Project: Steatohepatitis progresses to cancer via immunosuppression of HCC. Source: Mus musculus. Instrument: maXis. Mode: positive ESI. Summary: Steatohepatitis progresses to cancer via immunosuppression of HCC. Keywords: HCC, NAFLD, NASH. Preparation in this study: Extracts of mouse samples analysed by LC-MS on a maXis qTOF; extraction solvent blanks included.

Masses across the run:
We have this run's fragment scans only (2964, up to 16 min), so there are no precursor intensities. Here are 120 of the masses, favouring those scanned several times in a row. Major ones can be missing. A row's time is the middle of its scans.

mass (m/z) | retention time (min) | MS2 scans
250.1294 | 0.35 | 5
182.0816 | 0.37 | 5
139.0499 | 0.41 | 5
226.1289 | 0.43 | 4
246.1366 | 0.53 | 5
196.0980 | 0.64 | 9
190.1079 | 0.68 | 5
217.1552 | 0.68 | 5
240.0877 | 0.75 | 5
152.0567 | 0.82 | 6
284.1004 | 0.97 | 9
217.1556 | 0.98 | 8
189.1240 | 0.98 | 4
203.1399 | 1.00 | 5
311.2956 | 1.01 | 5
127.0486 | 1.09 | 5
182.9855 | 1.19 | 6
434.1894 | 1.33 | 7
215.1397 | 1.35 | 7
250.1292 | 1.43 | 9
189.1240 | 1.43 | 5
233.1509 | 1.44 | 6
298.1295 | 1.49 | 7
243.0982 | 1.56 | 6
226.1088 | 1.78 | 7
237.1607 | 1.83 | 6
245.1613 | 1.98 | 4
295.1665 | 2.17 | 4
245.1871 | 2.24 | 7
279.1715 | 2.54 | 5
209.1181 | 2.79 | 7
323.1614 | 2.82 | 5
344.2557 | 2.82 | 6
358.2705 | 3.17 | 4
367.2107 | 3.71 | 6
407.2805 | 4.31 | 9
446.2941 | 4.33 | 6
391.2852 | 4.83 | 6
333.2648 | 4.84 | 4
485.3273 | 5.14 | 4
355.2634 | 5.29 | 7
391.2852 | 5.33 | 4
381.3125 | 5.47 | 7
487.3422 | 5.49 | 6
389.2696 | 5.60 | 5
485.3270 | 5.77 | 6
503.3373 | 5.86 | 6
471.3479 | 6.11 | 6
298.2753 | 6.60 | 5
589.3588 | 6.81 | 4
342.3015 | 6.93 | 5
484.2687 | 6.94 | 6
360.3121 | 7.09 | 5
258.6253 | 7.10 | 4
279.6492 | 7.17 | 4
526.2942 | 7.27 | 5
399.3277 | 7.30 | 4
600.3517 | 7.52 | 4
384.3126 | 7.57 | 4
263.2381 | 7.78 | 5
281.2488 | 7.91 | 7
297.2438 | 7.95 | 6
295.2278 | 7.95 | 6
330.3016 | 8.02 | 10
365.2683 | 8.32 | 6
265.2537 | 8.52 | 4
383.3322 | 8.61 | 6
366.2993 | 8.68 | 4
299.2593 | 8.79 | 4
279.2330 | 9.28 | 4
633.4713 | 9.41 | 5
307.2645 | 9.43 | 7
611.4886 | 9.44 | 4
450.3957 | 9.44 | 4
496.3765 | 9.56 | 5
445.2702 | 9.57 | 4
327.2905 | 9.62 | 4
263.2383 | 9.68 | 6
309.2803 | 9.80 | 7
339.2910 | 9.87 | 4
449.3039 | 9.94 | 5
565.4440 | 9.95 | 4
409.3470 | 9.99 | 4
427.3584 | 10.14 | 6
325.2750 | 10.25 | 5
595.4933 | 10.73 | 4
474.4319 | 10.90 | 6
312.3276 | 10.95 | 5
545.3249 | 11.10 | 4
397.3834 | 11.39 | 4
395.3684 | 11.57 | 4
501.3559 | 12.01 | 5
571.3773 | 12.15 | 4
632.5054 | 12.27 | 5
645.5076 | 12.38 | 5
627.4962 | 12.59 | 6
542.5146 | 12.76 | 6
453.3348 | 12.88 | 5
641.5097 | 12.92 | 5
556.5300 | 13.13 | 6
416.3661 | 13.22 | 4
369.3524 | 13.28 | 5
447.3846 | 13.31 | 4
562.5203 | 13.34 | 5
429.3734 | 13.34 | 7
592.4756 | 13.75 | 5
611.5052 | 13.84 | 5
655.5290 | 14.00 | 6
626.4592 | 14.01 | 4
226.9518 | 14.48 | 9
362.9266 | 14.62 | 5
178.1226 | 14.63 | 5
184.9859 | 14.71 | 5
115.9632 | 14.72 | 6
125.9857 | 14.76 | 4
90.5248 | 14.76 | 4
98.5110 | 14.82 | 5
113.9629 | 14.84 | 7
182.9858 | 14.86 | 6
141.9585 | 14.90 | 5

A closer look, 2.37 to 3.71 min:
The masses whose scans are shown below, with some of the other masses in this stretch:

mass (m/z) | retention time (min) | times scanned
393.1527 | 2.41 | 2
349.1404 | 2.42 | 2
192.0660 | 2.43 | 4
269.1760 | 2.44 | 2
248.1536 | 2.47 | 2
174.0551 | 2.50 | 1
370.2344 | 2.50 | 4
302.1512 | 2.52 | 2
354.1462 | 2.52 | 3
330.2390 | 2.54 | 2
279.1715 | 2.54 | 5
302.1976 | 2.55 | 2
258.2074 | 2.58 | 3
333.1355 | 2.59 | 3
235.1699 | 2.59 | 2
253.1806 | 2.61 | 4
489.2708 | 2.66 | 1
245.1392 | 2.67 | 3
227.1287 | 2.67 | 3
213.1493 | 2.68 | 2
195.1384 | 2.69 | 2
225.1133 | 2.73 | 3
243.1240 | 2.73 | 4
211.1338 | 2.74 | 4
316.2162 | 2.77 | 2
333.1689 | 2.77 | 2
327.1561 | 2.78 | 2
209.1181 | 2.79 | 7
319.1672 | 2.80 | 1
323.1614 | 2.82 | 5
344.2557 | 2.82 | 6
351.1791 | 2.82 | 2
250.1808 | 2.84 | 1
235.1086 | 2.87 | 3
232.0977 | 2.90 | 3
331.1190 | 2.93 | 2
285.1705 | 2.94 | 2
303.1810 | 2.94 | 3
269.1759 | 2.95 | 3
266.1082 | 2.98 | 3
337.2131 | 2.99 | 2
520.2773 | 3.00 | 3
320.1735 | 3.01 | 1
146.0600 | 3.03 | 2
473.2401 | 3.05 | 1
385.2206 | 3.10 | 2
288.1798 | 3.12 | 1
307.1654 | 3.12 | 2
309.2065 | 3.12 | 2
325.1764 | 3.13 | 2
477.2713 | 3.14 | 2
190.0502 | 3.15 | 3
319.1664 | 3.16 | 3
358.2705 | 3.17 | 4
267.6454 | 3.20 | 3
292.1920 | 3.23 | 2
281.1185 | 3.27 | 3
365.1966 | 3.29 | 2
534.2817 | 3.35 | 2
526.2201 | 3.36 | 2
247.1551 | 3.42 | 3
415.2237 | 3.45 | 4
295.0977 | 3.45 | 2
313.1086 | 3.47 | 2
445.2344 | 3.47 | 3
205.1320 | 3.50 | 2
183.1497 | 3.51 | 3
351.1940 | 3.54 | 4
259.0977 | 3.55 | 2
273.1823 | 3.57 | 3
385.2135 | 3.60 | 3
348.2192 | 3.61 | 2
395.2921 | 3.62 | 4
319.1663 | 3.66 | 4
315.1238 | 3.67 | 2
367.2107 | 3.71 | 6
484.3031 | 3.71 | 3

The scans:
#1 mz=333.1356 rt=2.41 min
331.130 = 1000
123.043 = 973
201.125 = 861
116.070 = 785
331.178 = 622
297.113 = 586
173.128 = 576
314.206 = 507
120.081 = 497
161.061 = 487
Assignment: Mass differences fit 2 H2O to 297.113. Low-mass fragments fit 120.081 C8H10N+, 116.070 C5H10NO2+. Often a marker: 120.081 (phenylalanine immonium); isomers are possible. Formula: undetermined. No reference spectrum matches.

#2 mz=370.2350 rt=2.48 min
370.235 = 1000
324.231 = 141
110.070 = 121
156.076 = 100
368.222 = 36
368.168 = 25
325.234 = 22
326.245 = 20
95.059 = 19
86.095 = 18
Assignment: Tentative composition C18H32N3O5+. This scan alone may not settle the call.

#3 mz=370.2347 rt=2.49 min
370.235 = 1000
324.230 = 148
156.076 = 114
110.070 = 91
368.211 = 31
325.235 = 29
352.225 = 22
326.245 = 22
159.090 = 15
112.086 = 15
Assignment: Tentative composition C18H32N3O5+. This scan alone may not settle the call.
Annotated peaks: 110.070 C5H8N3+ | 112.086 C5H10N3+ | 156.076 C6H10N3O2+ | 326.245 C17H32N3O3+ | 352.225 C18H30N3O4+ | 370.235 C18H32N3O5+ (precursor)

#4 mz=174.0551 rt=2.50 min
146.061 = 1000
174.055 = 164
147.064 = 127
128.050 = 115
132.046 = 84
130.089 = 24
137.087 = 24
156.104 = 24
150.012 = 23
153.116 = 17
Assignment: Ion formula C10H8NO2+; adduct and structure open. This scan alone may not settle the call.

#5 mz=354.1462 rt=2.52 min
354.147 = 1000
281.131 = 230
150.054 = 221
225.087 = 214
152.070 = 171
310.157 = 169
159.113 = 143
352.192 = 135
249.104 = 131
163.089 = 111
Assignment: Formula: undetermined. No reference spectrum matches.

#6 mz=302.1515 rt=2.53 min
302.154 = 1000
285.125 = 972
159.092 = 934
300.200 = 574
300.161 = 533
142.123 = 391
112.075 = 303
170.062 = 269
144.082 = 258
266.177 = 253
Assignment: Mass differences fit NH3 to 285.125. Low-mass fragments fit 142.123 C8H16NO+. Formula: undetermined. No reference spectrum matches.

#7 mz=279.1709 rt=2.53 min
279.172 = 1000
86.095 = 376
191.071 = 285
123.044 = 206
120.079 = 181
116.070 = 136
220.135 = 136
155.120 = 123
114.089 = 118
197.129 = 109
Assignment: Low-mass fragments fit 116.070 C5H10NO2+. Formula: undetermined. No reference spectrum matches.

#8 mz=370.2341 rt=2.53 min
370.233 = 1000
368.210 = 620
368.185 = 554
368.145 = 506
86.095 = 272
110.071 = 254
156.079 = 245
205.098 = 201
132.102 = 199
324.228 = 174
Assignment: Tentative composition C18H32N3O5+. This scan alone may not settle the call.

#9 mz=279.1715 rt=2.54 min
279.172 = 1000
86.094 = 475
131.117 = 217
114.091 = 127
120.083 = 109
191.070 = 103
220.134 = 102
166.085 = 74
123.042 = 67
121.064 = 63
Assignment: Ion C15H23N2O3+, likely [M+H]+ of C15H22N2O3; structure open.

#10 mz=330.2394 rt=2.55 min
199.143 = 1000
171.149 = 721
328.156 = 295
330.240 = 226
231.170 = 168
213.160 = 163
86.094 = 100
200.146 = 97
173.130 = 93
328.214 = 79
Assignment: Ion C16H32N3O4+, likely [M+H]+ of C16H31N3O4; structure open. This scan alone may not settle the call.
Candidates for C16H31N3O4 [M+H]+, with the chance of each: Ile-Val-Val, CCC(C)C(N)C(=O)NC(C(=O)NC(C(=O)O)C(C)C)C(C)C 0.07 | Leu-Val-Val, CC(C)CC(N)C(=O)NC(C(=O)NC(C(=O)O)C(C)C)C(C)C 0.05 | not listed 0.88
Annotated peaks: 171.149 C9H19N2O+ | 199.143 C10H19N2O2+ | 213.160 C11H21N2O2+ | 231.170 C11H23N2O3+ | 330.240 C16H32N3O4+ (precursor)

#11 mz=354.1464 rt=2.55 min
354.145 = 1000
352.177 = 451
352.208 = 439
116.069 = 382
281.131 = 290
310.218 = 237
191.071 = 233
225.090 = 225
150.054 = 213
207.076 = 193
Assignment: Formula: undetermined. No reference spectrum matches.

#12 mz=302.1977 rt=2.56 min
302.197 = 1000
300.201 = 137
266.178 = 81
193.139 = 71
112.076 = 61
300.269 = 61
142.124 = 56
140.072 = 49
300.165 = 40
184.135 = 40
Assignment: Tentative composition C15H28NO5+. This spectrum alone may not be enough to confirm it.

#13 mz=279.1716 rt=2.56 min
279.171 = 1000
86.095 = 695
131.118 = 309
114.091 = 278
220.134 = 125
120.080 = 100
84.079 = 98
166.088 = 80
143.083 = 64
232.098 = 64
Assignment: Ion C15H23N2O3+, likely [M+H]+ of C15H22N2O3; structure open.

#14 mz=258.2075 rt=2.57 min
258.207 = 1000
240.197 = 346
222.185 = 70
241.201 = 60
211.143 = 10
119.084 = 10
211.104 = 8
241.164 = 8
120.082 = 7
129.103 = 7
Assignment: Ion formula C14H28NO3+; adduct and structure open. This scan alone may not settle the call.

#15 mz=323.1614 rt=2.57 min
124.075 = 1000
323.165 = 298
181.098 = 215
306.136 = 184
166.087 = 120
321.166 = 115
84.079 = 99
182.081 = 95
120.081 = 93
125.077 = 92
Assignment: Ion C16H23N2O5+, likely [M+H]+ of C16H22N2O5; structure open.
Annotated peaks: 120.081 C8H10N+ | 124.075 C7H10NO+ | 166.087 C9H12NO2+ | 181.098 C9H13N2O2+ | 182.081 C9H12NO3+

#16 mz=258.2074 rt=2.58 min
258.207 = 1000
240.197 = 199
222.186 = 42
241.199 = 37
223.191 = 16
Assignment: Ion C14H28NO3+, likely [M+H]+ of C14H27NO3; structure open.
Candidates for C14H27NO3 [M+H]+, with the chance of each: CC1NC(CCCCCCCC(=O)O)CCC1O 0.21 | not listed 0.79
Annotated peaks: 222.186 C14H24NO+ | 240.197 C14H26NO2+ | 258.207 C14H28NO3+ (precursor)

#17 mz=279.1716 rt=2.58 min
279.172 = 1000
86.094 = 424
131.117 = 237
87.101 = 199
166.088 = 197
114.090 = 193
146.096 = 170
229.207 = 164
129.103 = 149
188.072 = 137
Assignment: Low-mass fragments fit 146.096 C10H12N+, 129.103 C6H13N2O+. Formula: undetermined. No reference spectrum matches.

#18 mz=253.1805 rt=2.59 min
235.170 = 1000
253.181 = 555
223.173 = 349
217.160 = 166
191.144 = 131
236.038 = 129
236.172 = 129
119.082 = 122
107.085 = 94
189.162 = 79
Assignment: Ion formula C15H25O3+; adduct and structure open.
Annotated peaks: 107.085 C8H11+ | 217.160 C15H21O+ | 235.170 C15H23O2+ | 253.181 C15H25O3+ (precursor)

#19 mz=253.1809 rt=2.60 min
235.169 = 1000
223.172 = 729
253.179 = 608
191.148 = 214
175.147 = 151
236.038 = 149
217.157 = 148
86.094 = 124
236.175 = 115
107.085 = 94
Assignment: Ion formula C15H25O3+; adduct and structure open.

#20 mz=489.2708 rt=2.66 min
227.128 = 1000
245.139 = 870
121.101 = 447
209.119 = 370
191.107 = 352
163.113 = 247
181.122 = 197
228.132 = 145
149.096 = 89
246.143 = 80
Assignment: Ion formula C24H41O10+; adduct and structure open.
Annotated peaks: 121.101 C9H13+ | 149.096 C10H13O+ | 181.122 C11H17O2+ | 191.107 C12H15O2+ | 227.128 C12H19O4+ | 245.139 C12H21O5+

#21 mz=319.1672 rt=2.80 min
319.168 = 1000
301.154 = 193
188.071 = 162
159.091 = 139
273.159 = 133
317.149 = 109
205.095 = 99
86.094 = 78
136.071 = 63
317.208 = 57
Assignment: Low-mass fragments fit 159.091 C10H11N2+. Often a marker: 159.091 (tryptophan immonium); isomers are possible. Ranked ion formulas (unconfirmed): C17H23N2O4+ 0.48. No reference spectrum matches.

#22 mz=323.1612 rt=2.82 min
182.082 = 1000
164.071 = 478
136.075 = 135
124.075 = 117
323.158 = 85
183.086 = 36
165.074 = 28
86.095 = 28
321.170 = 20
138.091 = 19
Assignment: Tentative composition C16H23N2O5+.
Annotated peaks: 124.075 C7H10NO+ | 136.075 C8H10NO+ | 164.071 C9H10NO2+ | 182.082 C9H12NO3+ | 323.158 C16H23N2O5+ (precursor)

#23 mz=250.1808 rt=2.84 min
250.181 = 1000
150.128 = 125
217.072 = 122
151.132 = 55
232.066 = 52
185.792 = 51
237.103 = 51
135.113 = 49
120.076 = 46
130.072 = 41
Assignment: Ion formula C15H24NO2+; adduct and structure open.

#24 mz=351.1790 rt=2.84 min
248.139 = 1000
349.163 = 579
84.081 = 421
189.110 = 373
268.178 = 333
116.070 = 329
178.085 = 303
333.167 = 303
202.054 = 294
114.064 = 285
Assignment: Mass differences fit H2O to 333.167. Low-mass fragments fit 116.070 C5H10NO2+, 84.081 C5H10N+. Often a marker: 84.081 (lysine or pipecolate immonium); isomers are possible. Formula: undetermined. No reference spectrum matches.

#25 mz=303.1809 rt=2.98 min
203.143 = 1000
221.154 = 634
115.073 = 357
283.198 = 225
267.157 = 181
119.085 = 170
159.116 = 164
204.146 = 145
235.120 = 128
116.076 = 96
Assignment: Ion formula C15H27O6+; adduct and structure open. Another ion of the same compound would help confirm this.
Annotated peaks: 119.085 C9H11+ | 159.116 C12H15+ | 203.143 C14H19O+ | 221.154 C14H21O2+

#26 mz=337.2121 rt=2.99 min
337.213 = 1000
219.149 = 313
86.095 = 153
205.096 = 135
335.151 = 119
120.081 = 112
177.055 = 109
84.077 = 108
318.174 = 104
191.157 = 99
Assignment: Low-mass fragments fit 120.081 C8H10N+. Often a marker: 120.081 (phenylalanine immonium); isomers are possible. Formula: undetermined. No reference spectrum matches.

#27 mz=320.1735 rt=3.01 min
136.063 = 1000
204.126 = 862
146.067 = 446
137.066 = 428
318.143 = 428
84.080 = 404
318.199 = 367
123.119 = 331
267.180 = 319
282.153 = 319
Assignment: Low-mass fragments fit 84.080 C5H10N+. Often a marker: 84.080 (lysine or pipecolate immonium); isomers are possible. Formula: undetermined. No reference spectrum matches.

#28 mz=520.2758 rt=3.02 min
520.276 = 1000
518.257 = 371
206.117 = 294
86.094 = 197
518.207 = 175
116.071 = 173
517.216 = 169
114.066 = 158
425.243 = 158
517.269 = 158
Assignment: Low-mass fragments fit 114.066 C4H8N3O+. Formula: undetermined. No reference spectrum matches.

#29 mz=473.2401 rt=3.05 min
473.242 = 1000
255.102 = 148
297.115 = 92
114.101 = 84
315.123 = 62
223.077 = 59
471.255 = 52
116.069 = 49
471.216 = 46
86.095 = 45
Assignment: Formula: undetermined. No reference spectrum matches.

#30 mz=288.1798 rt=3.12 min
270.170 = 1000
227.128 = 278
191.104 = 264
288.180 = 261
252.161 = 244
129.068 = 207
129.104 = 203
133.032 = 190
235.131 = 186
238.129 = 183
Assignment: Ranked ion formulas (unconfirmed): C14H26NO5+ 0.14. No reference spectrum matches.

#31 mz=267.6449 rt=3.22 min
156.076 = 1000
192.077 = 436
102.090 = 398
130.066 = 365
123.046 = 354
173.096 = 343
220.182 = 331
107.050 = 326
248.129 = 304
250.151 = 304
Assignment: Formula: undetermined. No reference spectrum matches.

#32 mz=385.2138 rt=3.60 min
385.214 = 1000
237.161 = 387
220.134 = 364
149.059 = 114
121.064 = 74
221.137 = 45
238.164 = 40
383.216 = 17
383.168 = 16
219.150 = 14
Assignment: Tentative composition C22H29N2O4+. This scan alone may not settle the call.
Annotated peaks: 121.064 C8H9O+ | 149.059 C9H9O2+ | 220.134 C13H18NO2+ | 385.214 C22H29N2O4+ (precursor)

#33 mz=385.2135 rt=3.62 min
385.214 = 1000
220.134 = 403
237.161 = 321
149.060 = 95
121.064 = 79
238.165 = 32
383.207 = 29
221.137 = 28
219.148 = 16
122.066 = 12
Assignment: Ion formula C22H29N2O4+; adduct and structure open.
Annotated peaks: 121.064 C8H9O+ | 149.060 C9H9O2+ | 220.134 C13H18NO2+ | 237.161 C13H21N2O2+ | 385.214 C22H29N2O4+ (precursor)

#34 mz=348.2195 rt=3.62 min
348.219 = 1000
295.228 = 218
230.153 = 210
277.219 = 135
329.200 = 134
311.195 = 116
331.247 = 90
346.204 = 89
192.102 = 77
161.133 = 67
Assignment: Low-mass fragments fit 161.133 C12H17+. Formula: undetermined. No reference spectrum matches.

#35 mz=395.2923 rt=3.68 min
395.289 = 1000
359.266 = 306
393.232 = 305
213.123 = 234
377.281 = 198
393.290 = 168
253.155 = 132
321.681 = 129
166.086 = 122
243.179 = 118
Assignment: Mass differences fit H2O to 377.281. Formula: undetermined. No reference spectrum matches.

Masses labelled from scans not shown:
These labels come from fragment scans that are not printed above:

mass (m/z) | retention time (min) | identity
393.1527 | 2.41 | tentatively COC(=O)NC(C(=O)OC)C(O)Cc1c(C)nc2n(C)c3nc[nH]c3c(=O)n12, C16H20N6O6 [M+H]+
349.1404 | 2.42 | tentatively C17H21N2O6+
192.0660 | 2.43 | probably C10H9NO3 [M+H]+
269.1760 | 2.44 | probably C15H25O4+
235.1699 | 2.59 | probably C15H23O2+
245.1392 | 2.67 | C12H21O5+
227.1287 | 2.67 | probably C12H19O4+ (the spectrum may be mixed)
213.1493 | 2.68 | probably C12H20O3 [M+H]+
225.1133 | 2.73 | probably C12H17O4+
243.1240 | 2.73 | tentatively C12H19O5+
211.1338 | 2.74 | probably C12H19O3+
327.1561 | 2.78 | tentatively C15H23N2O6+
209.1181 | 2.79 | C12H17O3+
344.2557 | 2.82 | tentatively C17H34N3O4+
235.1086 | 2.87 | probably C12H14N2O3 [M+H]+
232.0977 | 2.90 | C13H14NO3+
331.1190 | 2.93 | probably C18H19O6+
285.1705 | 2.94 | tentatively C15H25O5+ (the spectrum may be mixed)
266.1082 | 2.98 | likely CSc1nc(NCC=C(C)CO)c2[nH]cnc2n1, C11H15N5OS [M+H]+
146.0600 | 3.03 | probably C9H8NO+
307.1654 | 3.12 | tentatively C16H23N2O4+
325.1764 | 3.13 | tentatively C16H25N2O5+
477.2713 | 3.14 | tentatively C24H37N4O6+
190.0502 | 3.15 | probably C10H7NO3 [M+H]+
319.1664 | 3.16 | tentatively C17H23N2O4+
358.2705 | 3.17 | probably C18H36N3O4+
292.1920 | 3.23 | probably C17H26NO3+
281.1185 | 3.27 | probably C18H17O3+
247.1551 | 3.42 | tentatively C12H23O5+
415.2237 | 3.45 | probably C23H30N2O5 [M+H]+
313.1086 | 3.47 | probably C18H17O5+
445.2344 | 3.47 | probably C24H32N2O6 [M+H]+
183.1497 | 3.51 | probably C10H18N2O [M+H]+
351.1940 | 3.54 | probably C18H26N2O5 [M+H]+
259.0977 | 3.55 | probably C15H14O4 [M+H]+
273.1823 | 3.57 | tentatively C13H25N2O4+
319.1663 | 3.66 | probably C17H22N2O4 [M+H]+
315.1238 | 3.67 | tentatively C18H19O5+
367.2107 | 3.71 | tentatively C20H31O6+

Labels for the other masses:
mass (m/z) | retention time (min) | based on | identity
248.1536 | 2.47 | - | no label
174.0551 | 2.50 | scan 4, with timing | probably [M+H-H2O]+ of the molecule that gives 192.0660 (C10H9NO3)
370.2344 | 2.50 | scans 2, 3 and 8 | tentatively C18H32N3O5+
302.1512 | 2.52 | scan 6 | no label
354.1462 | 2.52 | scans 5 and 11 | no label
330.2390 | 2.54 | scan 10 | probably C16H31N3O4 [M+H]+
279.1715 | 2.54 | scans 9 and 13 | probably C15H22N2O3 [M+H]+
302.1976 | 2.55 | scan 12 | tentatively C15H28NO5+
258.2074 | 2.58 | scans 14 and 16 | probably C14H27NO3 [M+H]+
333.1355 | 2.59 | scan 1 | no label
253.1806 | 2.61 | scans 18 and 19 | C15H25O3+
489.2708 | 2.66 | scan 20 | C24H41O10+
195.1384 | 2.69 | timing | probably [M+H-H2O]+ of the molecule that gives 213.1493 (C12H20O3)
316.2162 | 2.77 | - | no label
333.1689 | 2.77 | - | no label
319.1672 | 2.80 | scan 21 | no label
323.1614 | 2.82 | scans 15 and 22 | probably C16H22N2O5 [M+H]+
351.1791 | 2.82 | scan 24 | no label
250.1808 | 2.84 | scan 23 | probably C15H24NO2+
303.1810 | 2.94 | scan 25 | probably C15H27O6+
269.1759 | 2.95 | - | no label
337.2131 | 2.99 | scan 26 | no label
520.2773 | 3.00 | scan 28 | no label
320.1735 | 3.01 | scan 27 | no label
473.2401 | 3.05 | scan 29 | no label
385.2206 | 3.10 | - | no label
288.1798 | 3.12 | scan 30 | no label
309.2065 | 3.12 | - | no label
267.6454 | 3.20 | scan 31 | no label
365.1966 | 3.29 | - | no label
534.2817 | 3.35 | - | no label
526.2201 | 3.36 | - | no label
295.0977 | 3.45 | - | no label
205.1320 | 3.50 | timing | probably [M+Na]+ of the molecule that gives 183.1497 (C10H18N2O)
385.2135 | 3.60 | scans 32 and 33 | tentatively C22H29N2O4+
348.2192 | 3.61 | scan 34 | no label
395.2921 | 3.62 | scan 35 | no label
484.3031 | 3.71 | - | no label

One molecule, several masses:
- At 2.43 min, 2 masses probably come from one molecule, C10H9NO3: 192.0660 [M+H]+ and 174.0551 [M+H-H2O]+.
- At 2.68 min, 2 masses probably come from one molecule, C12H20O3: 213.1493 [M+H]+ and 195.1384 [M+H-H2O]+.
- At 3.51 min, 2 masses probably come from one molecule, C10H18N2O: 183.1497 [M+H]+ and 205.1320 [M+Na]+.